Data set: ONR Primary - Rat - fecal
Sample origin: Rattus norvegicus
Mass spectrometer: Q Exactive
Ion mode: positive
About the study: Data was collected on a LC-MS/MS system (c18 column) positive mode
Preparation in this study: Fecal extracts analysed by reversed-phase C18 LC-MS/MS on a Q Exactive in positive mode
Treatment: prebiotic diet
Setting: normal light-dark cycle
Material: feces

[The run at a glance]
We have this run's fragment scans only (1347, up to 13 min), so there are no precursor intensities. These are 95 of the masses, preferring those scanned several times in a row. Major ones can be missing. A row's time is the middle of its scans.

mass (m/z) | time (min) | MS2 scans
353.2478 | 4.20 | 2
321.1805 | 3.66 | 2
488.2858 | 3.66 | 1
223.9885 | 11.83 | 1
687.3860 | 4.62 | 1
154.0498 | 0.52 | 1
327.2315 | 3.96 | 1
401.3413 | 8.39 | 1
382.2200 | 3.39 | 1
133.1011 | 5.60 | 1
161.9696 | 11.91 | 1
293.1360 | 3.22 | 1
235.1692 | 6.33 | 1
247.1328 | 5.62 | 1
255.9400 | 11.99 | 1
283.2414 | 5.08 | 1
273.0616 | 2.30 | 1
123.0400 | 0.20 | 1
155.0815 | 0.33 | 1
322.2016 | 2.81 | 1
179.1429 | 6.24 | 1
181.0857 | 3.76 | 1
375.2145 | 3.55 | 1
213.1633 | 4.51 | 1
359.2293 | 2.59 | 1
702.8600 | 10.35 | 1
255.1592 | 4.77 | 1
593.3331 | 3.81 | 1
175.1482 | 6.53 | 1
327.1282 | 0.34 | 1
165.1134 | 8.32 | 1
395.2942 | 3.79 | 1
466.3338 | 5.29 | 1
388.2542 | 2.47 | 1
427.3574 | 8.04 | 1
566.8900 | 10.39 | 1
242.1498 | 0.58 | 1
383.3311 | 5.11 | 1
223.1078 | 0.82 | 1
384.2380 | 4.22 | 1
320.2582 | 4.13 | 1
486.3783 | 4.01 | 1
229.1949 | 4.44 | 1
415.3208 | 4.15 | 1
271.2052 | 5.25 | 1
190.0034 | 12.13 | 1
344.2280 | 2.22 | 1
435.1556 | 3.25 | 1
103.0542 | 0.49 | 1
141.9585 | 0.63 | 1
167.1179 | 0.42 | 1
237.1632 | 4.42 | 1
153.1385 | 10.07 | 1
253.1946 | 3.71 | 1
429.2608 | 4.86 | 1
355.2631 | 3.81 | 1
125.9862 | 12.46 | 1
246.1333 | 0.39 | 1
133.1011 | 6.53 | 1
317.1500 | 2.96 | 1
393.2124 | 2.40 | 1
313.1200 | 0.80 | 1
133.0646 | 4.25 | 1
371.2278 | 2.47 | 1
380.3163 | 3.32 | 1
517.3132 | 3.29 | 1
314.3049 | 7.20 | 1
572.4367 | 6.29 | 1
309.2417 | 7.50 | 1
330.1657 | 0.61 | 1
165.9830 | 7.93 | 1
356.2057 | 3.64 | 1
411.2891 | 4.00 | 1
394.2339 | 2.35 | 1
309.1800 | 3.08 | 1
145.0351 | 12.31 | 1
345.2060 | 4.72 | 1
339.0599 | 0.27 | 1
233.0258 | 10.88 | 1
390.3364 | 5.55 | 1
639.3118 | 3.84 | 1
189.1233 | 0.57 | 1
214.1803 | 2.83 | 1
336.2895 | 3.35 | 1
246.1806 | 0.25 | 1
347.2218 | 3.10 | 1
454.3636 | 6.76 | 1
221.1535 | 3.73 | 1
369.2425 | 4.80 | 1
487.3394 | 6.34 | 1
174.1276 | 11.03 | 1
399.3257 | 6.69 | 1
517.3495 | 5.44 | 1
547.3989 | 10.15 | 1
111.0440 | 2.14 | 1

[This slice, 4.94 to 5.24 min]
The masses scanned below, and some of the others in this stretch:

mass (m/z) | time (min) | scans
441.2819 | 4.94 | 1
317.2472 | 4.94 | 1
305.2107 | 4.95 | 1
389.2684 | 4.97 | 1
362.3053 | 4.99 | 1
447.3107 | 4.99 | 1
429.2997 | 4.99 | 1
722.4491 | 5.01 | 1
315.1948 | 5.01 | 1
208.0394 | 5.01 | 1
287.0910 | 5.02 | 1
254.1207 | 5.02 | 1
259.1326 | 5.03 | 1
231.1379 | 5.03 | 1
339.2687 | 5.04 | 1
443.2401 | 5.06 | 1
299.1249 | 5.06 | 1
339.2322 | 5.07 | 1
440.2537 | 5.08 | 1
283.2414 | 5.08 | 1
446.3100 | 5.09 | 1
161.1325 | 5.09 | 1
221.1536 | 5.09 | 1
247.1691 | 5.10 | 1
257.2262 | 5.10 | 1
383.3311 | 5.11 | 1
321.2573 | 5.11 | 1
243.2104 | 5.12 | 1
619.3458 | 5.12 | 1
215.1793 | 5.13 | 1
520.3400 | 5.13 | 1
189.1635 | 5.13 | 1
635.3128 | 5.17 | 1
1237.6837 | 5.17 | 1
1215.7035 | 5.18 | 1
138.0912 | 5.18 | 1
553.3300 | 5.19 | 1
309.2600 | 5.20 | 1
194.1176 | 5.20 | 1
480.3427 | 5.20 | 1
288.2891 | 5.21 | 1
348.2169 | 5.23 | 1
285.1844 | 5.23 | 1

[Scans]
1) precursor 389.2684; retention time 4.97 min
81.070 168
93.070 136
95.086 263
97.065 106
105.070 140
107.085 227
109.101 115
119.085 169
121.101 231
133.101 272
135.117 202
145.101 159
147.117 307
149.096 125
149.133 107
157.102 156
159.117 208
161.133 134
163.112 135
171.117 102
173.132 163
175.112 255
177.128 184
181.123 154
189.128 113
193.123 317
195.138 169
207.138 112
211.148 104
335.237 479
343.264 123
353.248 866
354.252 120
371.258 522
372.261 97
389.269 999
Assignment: Ion formula C24H37O4+; adduct and structure open. Likely class: Steroids and steroid derivatives.
Assigned peaks:
  389.269 precursor
  371.258 C24H35O3+ (loss of H2O)
  353.248 C24H33O2+ (loss of 2 H2O)
  343.264 C23H35O2+ (loss of CH2O2)
  335.237 C24H31O+ (loss of 3 H2O)
  211.148 C16H19+ (loss of C8H18O4)
  207.138 C13H19O2+ (loss of C11H18O2)
  195.138 C12H19O2+ (loss of C12H18O2)
  193.123 C12H17O2+ (loss of C12H20O2)
  189.128 C13H17O+
  181.123 C11H17O2+
  177.128 C12H17O+
  175.112 C12H15O+
  173.132 C13H17+
  171.117 C13H15+
  163.112 C11H15O+
  161.133 C12H17+
  159.117 C12H15+
  157.102 C12H13+
  149.133 C11H17+
  149.096 C10H13O+
  147.117 C11H15+
  145.101 C11H13+
  135.117 C10H15+
  133.101 C10H13+
  121.101 C9H13+
  119.085 C9H11+
  109.101 C8H13+
  107.085 C8H11+
  105.070 C8H9+
  97.065 C6H9O+
  95.086 C7H11+
  93.070 C7H9+
  81.070 C6H9+

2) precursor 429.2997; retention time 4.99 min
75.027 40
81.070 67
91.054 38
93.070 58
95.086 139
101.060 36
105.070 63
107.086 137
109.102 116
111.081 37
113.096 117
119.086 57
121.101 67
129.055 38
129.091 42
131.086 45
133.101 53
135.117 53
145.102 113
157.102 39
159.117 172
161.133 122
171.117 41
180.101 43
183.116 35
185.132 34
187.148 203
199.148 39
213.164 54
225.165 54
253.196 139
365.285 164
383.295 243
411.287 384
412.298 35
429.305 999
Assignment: Mass differences fit CH2O2 to 383.295, CH2O2 + H2O to 365.285. Low-mass fragments fit 171.117 C13H15+, 161.133 C12H17+, 159.117 C12H15+, 157.102 C12H13+, 145.102 C11H13+, 135.117 C10H15+, 133.101 C10H13+, 131.086 C10H11+, 129.091 C7H13O2+, 129.055 C6H9O3+, 121.101 C9H13+, 119.086 C9H11+, 113.096 C7H13O+, 111.081 C7H11O+, 109.102 C8H13+, 107.086 C8H11+, 105.070 C8H9+, 101.060 C5H9O2+, 95.086 C7H11+, 93.070 C7H9+, 91.054 C7H7+, 81.070 C6H9+. Formula: undetermined. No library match.

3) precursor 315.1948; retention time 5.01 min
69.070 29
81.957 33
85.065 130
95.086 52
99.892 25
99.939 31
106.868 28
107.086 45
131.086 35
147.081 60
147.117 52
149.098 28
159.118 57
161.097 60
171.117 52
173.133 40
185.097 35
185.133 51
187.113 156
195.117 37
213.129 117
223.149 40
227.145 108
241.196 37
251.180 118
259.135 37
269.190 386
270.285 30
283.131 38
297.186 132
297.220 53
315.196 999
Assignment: Ion formula C20H27O3+; adduct and structure open.
Assigned peaks:
  315.196 precursor
  297.186 C20H25O2+ (loss of H2O)
  269.190 C19H25O+ (loss of CH2O2)
  251.180 C19H23+ (loss of CH2O2 + H2O)
  223.149 C17H19+ (loss of C3H8O3)
  195.117 C15H15+ (loss of C5H12O3)
  187.113 C13H15O+ (loss of C7H12O2)
  185.133 C14H17+ (loss of C6H10O3)
  185.097 C13H13O+ (loss of C7H14O2)
  173.133 C13H17+ (loss of C7H10O3)
  171.117 C13H15+ (loss of C7H12O3)
  161.097 C11H13O+ (loss of C9H14O2)
  159.118 C12H15+ (loss of C8H12O3)
  147.117 C11H15+ (loss of C9H12O3)
  147.081 C10H11O+ (loss of C10H16O2)
  131.086 C10H11+ (loss of C10H16O3)
  107.086 C8H11+
  95.086 C7H11+
  85.065 C5H9O+
  69.070 C5H9+
Chance of each structure:
  CC(C)c1ccc2c(c1)C(=O)CC1C(C)(C(=O)O)CCCC21C as [M+H]+ 12%
  CC(C)(O)c1ccc2c(c1)C(O)CC1C(C)(C(=O)O)CCCC21C as [M+H-H2O]+ 9%
  12-Oxograndiflorenic acid, C=C1CC23CCC4C(C)(C(=O)O)CCCC4(C)C2=CC(=O)C1C3 as [M+H]+ 5%
  CC(C)c1ccc2c(c1)C(OO)CC1C(C)(C(=O)O)CCCC21C as [M+H-H2O]+ 4%
  other 70%

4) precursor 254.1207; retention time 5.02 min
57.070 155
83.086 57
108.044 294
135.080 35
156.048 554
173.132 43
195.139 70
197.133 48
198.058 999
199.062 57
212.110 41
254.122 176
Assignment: Tentative composition C13H20NO2S+.
Assigned peaks:
  254.122 precursor
  212.110 C11H18NOS+ (loss of C2H2O)
  198.058 C9H12NO2S+ (loss of C4H8)
  195.139 C12H19O2+ (loss of CHNS)
  173.132 C13H17+ (loss of H3NO2S)
  156.048 C7H10NOS+ (loss of C6H10O)
  108.044 C6H6NO+ (loss of C7H14OS)
  83.086 C6H11+ (loss of C7H9NO2S)
  57.070 C4H9+ (loss of C9H11NO2S)

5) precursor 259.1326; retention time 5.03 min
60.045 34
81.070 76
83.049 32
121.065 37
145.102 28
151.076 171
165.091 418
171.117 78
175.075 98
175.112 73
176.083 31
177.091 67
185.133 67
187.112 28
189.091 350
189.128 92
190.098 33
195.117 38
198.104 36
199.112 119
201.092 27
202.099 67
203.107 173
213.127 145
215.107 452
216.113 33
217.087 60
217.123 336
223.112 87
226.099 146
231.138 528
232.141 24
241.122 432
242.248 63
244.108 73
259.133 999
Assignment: Ion formula C16H19O3+; adduct and structure open.
Assigned peaks:
  259.133 precursor
  241.122 C16H17O2+ (loss of H2O)
  231.138 C15H19O2+ (loss of CO)
  226.099 C15H14O2+•
  223.112 C16H15O+ (loss of 2 H2O)
  217.123 C14H17O2+ (loss of C2H2O)
  217.087 C13H13O3+ (loss of C3H6)
  215.107 C14H15O2+ (loss of C2H4O)
  213.127 C15H17O+ (loss of CH2O2)
  203.107 C13H15O2+ (loss of C3H4O)
  202.099 C13H14O2+•
  201.092 C13H13O2+ (loss of C3H6O)
  199.112 C14H15O+ (loss of C2H4O2)
  195.117 C15H15+ (loss of CH2O2 + H2O)
  189.128 C13H17O+ (loss of C3H2O2)
  189.091 C12H13O2+ (loss of C4H6O)
  187.112 C13H15O+ (loss of C3H4O2)
  185.133 C14H17+ (loss of C2H2O3)
  177.091 C11H13O2+ (loss of C5H6O)
  175.112 C12H15O+ (loss of C4H4O2)
  175.075 C11H11O2+ (loss of C5H8O)
  171.117 C13H15+ (loss of C3H4O3)
  165.091 C10H13O2+ (loss of C6H6O)
  151.076 C9H11O2+ (loss of C7H8O)
  145.102 C11H13+ (loss of C5H6O3)
  121.065 C8H9O+ (loss of C8H10O2)
  83.049 C5H7O+ (loss of C11H12O2)
  81.070 C6H9+ (loss of C10H10O3)

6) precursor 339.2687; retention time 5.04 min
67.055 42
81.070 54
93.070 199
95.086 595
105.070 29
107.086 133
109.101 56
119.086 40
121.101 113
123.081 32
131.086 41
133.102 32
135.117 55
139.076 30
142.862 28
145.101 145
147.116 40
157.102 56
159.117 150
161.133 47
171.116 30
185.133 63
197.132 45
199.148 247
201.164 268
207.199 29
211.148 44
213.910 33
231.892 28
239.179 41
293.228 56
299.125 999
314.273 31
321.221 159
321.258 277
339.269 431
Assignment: Ion formula C24H35O+; adduct and structure open. This scan alone may not settle the call.
Assigned peaks:
  339.269 precursor
  321.258 C24H33+ (loss of H2O)
  239.179 C18H23+ (loss of C6H12O)
  211.148 C16H19+ (loss of C8H16O)
  201.164 C15H21+ (loss of C9H14O)
  199.148 C15H19+ (loss of C9H16O)
  197.132 C15H17+ (loss of C9H18O)
  185.133 C14H17+ (loss of C10H18O)
  161.133 C12H17+ (loss of C12H18O)
  159.117 C12H15+ (loss of C12H20O)
  157.102 C12H13+ (loss of C12H22O)
  145.101 C11H13+ (loss of C13H22O)
  135.117 C10H15+
  131.086 C10H11+
  121.101 C9H13+
  109.101 C8H13+
  107.086 C8H11+
  95.086 C7H11+
  93.070 C7H9+
  81.070 C6H9+
  67.055 C5H7+
Chance of each structure for C24H38O3 [M+H-2H2O]+:
  CC(CCC=O)C1CCC2C3C(=O)CC4CC(O)CCC4(C)C3CCC12C 6%
  CC(CCC=O)C1CCC2C3CCC4CC(O)CCC4(C)C3CC(=O)C12C 3%
  CC(CCC(=O)O)C1CCC2C3C(=O)CC4CCCCC4(C)C3CCC12C 3%
  other 88%

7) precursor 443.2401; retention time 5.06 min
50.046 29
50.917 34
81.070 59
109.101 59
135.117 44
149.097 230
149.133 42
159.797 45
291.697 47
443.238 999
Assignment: Low-mass fragments fit 135.117 C10H15+, 109.101 C8H13+, 81.070 C6H9+. Formula: undetermined. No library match.

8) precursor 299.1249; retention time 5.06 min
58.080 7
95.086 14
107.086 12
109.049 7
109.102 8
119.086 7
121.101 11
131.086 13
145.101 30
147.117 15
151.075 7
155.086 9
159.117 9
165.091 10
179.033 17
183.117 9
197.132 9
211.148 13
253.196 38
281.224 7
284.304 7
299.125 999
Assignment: Ion formula C16H20NaO4+; adduct and structure open. This ion alone may not settle the call.
Assigned peaks:
  299.125 precursor
  197.132 C15H17+ (loss of CH3NaO4)
  183.117 C14H15+ (loss of C2H5NaO4)
  179.033 C9H7O4+ (loss of C7H13Na)
  165.091 C10H13O2+ (loss of C6H7NaO2)
  159.117 C12H15+ (loss of C4H5NaO4)
  155.086 C12H11+ (loss of C4H9NaO4)
  151.075 C9H11O2+ (loss of C7H9NaO2)
  147.117 C11H15+ (loss of C5H5NaO4)
  145.101 C11H13+ (loss of C5H7NaO4)
  131.086 C10H11+ (loss of C6H9NaO4)
  121.101 C9H13+ (loss of C7H7NaO4)
  119.086 C9H11+ (loss of C7H9NaO4)
  109.102 C8H13+ (loss of C8H7NaO4)
  109.049 C3H9O4+ (loss of C13H11Na)
  107.086 C8H11+ (loss of C8H9NaO4)
  95.086 C7H11+

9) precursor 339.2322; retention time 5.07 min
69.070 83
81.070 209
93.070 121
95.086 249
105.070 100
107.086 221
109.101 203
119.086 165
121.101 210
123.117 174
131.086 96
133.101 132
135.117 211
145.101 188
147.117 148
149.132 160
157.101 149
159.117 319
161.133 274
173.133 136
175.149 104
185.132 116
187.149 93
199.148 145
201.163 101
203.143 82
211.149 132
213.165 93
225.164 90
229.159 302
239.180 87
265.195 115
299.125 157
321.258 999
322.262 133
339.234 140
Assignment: Low-mass fragments fit 173.133 C13H17+, 161.133 C12H17+, 159.117 C12H15+, 157.101 C12H13+, 149.132 C11H17+, 147.117 C11H15+, 145.101 C11H13+, 135.117 C10H15+, 133.101 C10H13+, 131.086 C10H11+, 123.117 C9H15+, 121.101 C9H13+, 119.086 C9H11+, 109.101 C8H13+, 107.086 C8H11+, 105.070 C8H9+, 95.086 C7H11+, 93.070 C7H9+, 81.070 C6H9+, 69.070 C5H9+. Formula: undetermined. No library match.

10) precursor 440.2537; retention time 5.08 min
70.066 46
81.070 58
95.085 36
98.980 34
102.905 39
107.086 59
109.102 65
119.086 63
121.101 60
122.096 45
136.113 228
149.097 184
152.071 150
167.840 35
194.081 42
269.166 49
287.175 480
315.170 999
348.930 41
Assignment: Tentative composition C25H34N3O4+. This spectrum alone may not be enough to confirm it.
Assigned peaks:
  315.170 C18H23N2O3+ (loss of C7H11NO)
  287.175 C17H23N2O2+ (loss of C8H11NO2)
  269.166 C17H21N2O+ (loss of C8H13NO3)
  194.081 C10H12NO3+
  152.071 C8H10NO2+
  149.097 C10H13O+
  136.113 C9H14N+
  122.096 C8H12N+
  121.101 C9H13+
  119.086 C9H11+
  109.102 C8H13+
  107.086 C8H11+
  81.070 C6H9+
  70.066 C4H8N+

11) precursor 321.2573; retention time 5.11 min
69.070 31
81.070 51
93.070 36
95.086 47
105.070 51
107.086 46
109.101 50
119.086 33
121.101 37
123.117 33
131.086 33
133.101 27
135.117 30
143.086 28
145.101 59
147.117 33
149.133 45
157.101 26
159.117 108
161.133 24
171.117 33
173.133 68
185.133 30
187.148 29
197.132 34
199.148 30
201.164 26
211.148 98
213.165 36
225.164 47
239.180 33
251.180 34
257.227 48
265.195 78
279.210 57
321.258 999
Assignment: Tentative composition C24H33+. This scan alone may not settle the call.
Assigned peaks:
  321.258 precursor
  279.210 C21H27+ (loss of C3H6)
  265.195 C20H25+ (loss of C4H8)
  257.227 C19H29+ (loss of C5H4)
  251.180 C19H23+ (loss of C5H10)
  239.180 C18H23+ (loss of C6H10)
  225.164 C17H21+ (loss of C7H12)
  213.165 C16H21+ (loss of C8H12)
  211.148 C16H19+ (loss of C8H14)
  201.164 C15H21+ (loss of C9H12)
  199.148 C15H19+ (loss of C9H14)
  197.132 C15H17+ (loss of C9H16)
  187.148 C14H19+ (loss of C10H14)
  185.133 C14H17+ (loss of C10H16)
  173.133 C13H17+ (loss of C11H16)
  171.117 C13H15+ (loss of C11H18)
  161.133 C12H17+ (loss of C12H16)
  159.117 C12H15+ (loss of C12H18)
  157.101 C12H13+ (loss of C12H20)
  149.133 C11H17+ (loss of C13H16)
  147.117 C11H15+ (loss of C13H18)
  145.101 C11H13+ (loss of C13H20)
  143.086 C11H11+ (loss of C13H22)
  135.117 C10H15+ (loss of C14H18)
  133.101 C10H13+ (loss of C14H20)
  131.086 C10H11+ (loss of C14H22)
  123.117 C9H15+ (loss of C15H18)
  121.101 C9H13+
  119.086 C9H11+
  109.101 C8H13+
  107.086 C8H11+
  105.070 C8H9+
  95.086 C7H11+
  93.070 C7H9+
  81.070 C6H9+
  69.070 C5H9+
Chance of each structure for C24H36O2 [M+H-2H2O]+:
  CC12CCC(O)CC1=CC(O)C1C2CCC2(C)C(C3=CCCC3)CCC12 26%
  CC#CC(C)(O)C1CCC2C3CC=C4CC(O)CCC4(C)C3CCC21C 5%
  CC12CCC(C3=CCCC3)CC1=CC(O)C1C2CCC2(C)C(O)CCC12 5%
  C=CCC1(O)CC2C3CC=C4CC(O)CCC4(C)C3CCC2(C)C1=CC 3%
  other 61%

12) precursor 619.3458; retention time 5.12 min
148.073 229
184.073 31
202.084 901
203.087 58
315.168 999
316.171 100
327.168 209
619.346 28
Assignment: Likely Stercobilinogen, CCC1C(=O)NC(Cc2[nH]c(Cc3[nH]c(CC4NC(=O)C(C)C4CC)c(C)c3CCC(=O)O)c(CCC(=O)O)c2C)C1C (C33H48N4O6, [M+Na]+).
Assigned peaks:
  619.346 precursor
  202.084 C10H13NNaO2+
  148.073 C7H11NNaO+
Chance of each structure for C33H48N4O6 [M+Na]+:
  Stercobilinogen, CCC1C(=O)NC(Cc2[nH]c(Cc3[nH]c(CC4NC(=O)C(C)C4CC)c(C)c3CCC(=O)O)c(CCC(=O)O)c2C)C1C 77%
  other 23%

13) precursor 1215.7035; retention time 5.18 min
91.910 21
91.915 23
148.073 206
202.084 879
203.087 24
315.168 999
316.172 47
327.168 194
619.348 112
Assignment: Elutes with scan 12, and the two masses fit one molecule, C33H48N4O6, as [M+Na]+ there and [2M+Na]+ here. The ion is then C66H96N8NaO12+.
Assigned peaks:
  148.073 C7H11NNaO+

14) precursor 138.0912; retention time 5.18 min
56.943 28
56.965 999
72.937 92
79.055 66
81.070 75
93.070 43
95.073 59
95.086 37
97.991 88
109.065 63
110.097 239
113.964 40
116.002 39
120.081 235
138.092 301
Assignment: Ion formula C8H12NO+; adduct and structure open.

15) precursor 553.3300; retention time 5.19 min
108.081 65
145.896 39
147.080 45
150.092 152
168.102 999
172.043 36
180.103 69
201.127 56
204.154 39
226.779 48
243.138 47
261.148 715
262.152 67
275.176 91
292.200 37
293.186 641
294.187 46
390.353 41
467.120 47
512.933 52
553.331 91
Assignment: Low-mass fragments fit 150.092 C9H12NO+, 108.081 C7H10N+. Candidate ion formulas, none certain: C29H49N2O6S+, score 0.13. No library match.

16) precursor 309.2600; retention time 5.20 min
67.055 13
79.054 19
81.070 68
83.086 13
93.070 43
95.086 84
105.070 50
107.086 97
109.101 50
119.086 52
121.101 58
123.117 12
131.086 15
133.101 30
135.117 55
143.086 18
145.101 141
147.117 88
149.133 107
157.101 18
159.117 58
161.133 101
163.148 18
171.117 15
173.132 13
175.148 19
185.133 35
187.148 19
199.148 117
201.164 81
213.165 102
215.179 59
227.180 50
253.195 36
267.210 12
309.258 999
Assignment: Tentative composition C23H33+.
Assigned peaks:
  309.258 precursor
  267.210 C20H27+ (loss of C3H6)
  253.195 C19H25+ (loss of C4H8)
  227.180 C17H23+ (loss of C6H10)
  215.179 C16H23+ (loss of C7H10)
  213.165 C16H21+ (loss of C7H12)
  201.164 C15H21+ (loss of C8H12)
  199.148 C15H19+ (loss of C8H14)
  187.148 C14H19+ (loss of C9H14)
  185.133 C14H17+ (loss of C9H16)
  175.148 C13H19+ (loss of C10H14)
  173.132 C13H17+ (loss of C10H16)
  171.117 C13H15+ (loss of C10H18)
  163.148 C12H19+ (loss of C11H14)
  161.133 C12H17+ (loss of C11H16)
  159.117 C12H15+ (loss of C11H18)
  157.101 C12H13+ (loss of C11H20)
  149.133 C11H17+ (loss of C12H16)
  147.117 C11H15+ (loss of C12H18)
  145.101 C11H13+ (loss of C12H20)
  143.086 C11H11+ (loss of C12H22)
  135.117 C10H15+ (loss of C13H18)
  133.101 C10H13+ (loss of C13H20)
  131.086 C10H11+ (loss of C13H22)
  123.117 C9H15+ (loss of C14H18)
  121.101 C9H13+ (loss of C14H20)
  119.086 C9H11+ (loss of C14H22)
  109.101 C8H13+
  107.086 C8H11+
  105.070 C8H9+
  95.086 C7H11+
  93.070 C7H9+
  83.086 C6H11+
  81.070 C6H9+
  79.054 C6H7+
  67.055 C5H7+

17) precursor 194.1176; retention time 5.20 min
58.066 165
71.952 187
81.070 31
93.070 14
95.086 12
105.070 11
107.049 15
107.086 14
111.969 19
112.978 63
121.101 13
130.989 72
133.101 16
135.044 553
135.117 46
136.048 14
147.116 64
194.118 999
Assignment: Ion C11H16NO2+, likely [M]+ of C11H16NO2; structure open.
Assigned peaks:
  194.118 precursor
  135.117 C10H15+ (loss of CHNO2)
  135.044 C8H7O2+ (loss of C3H9N)
  81.070 C6H9+ (loss of C5H7NO2)
  58.066 C3H8N+ (loss of C8H8O2)
Chance of each structure for C11H16NO2 [M]+:
  (4-carboxyphenyl)methyl-trimethylazanium, C[N+](C)(C)Cc1ccc(C(=O)O)cc1 48%
  (3-carboxyphenyl)methyl-trimethylazanium, C[N+](C)(C)Cc1cccc(C(=O)O)c1 3%
  other 49%

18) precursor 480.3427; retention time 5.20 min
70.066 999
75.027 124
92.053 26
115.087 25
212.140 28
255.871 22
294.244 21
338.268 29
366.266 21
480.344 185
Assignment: Low-mass fragments fit 70.066 C4H8N+. Candidate ion formulas, none certain: C26H46N3O5+, score 0.34. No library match.

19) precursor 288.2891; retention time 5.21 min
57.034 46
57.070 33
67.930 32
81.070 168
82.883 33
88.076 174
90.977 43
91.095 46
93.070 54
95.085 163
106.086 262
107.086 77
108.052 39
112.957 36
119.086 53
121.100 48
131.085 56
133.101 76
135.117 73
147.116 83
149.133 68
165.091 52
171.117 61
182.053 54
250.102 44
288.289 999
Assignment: Tentative composition C17H38NO2+.
Assigned peaks:
  288.289 precursor
  149.133 C11H17+
  135.117 C10H15+
  121.100 C9H13+
  107.086 C8H11+
  106.086 C4H12NO2+ (loss of C13H26)
  95.085 C7H11+
  93.070 C7H9+
  88.076 C4H10NO+
  81.070 C6H9+
  57.070 C4H9+
  57.034 C3H5O+

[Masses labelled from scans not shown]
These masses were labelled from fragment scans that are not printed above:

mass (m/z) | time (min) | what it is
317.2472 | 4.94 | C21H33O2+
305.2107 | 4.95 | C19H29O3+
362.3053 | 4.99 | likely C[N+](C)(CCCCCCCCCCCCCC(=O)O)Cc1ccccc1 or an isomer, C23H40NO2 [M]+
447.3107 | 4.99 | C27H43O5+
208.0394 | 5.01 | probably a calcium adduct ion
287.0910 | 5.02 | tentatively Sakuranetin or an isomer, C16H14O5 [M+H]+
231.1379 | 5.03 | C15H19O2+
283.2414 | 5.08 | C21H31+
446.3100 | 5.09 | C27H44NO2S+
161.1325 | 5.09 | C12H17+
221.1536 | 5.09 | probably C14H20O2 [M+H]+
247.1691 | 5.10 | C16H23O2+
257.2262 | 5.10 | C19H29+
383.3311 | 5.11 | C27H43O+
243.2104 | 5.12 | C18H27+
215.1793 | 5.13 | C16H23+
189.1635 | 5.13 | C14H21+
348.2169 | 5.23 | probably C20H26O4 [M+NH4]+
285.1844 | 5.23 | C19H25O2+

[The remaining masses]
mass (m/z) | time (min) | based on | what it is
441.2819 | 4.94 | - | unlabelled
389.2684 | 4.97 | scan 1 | C24H37O4+
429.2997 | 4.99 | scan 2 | unlabelled
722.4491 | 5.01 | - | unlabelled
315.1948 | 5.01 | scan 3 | C20H27O3+
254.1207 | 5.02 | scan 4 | tentatively C13H20NO2S+
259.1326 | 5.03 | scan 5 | C16H19O3+
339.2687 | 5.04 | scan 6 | probably C24H35O+
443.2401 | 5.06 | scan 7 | unlabelled
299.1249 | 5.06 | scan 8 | probably C16H20NaO4+
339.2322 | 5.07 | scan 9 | unlabelled
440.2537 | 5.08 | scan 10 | tentatively C25H34N3O4+
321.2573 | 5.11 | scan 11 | tentatively C24H33+
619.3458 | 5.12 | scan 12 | likely Stercobilinogen, C33H48N4O6 [M+Na]+
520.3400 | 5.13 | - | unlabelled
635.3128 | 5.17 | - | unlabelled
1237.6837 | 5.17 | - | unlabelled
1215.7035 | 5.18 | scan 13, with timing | probably [2M+Na]+ of the molecule that gives 619.3458 (likely Stercobilinogen)
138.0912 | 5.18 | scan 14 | probably C8H12NO+
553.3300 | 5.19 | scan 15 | unlabelled
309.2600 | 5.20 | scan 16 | tentatively C23H33+
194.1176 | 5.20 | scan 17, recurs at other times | probably C11H16NO2 [M]+ (perhaps background, or a peak's tail)
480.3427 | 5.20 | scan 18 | unlabelled
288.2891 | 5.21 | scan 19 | tentatively C17H38NO2+

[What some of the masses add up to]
- At 5.12 min, 2 masses probably come from one molecule, likely Stercobilinogen (C33H48N4O6): 619.3458 [M+Na]+ and 1215.7035 [2M+Na]+.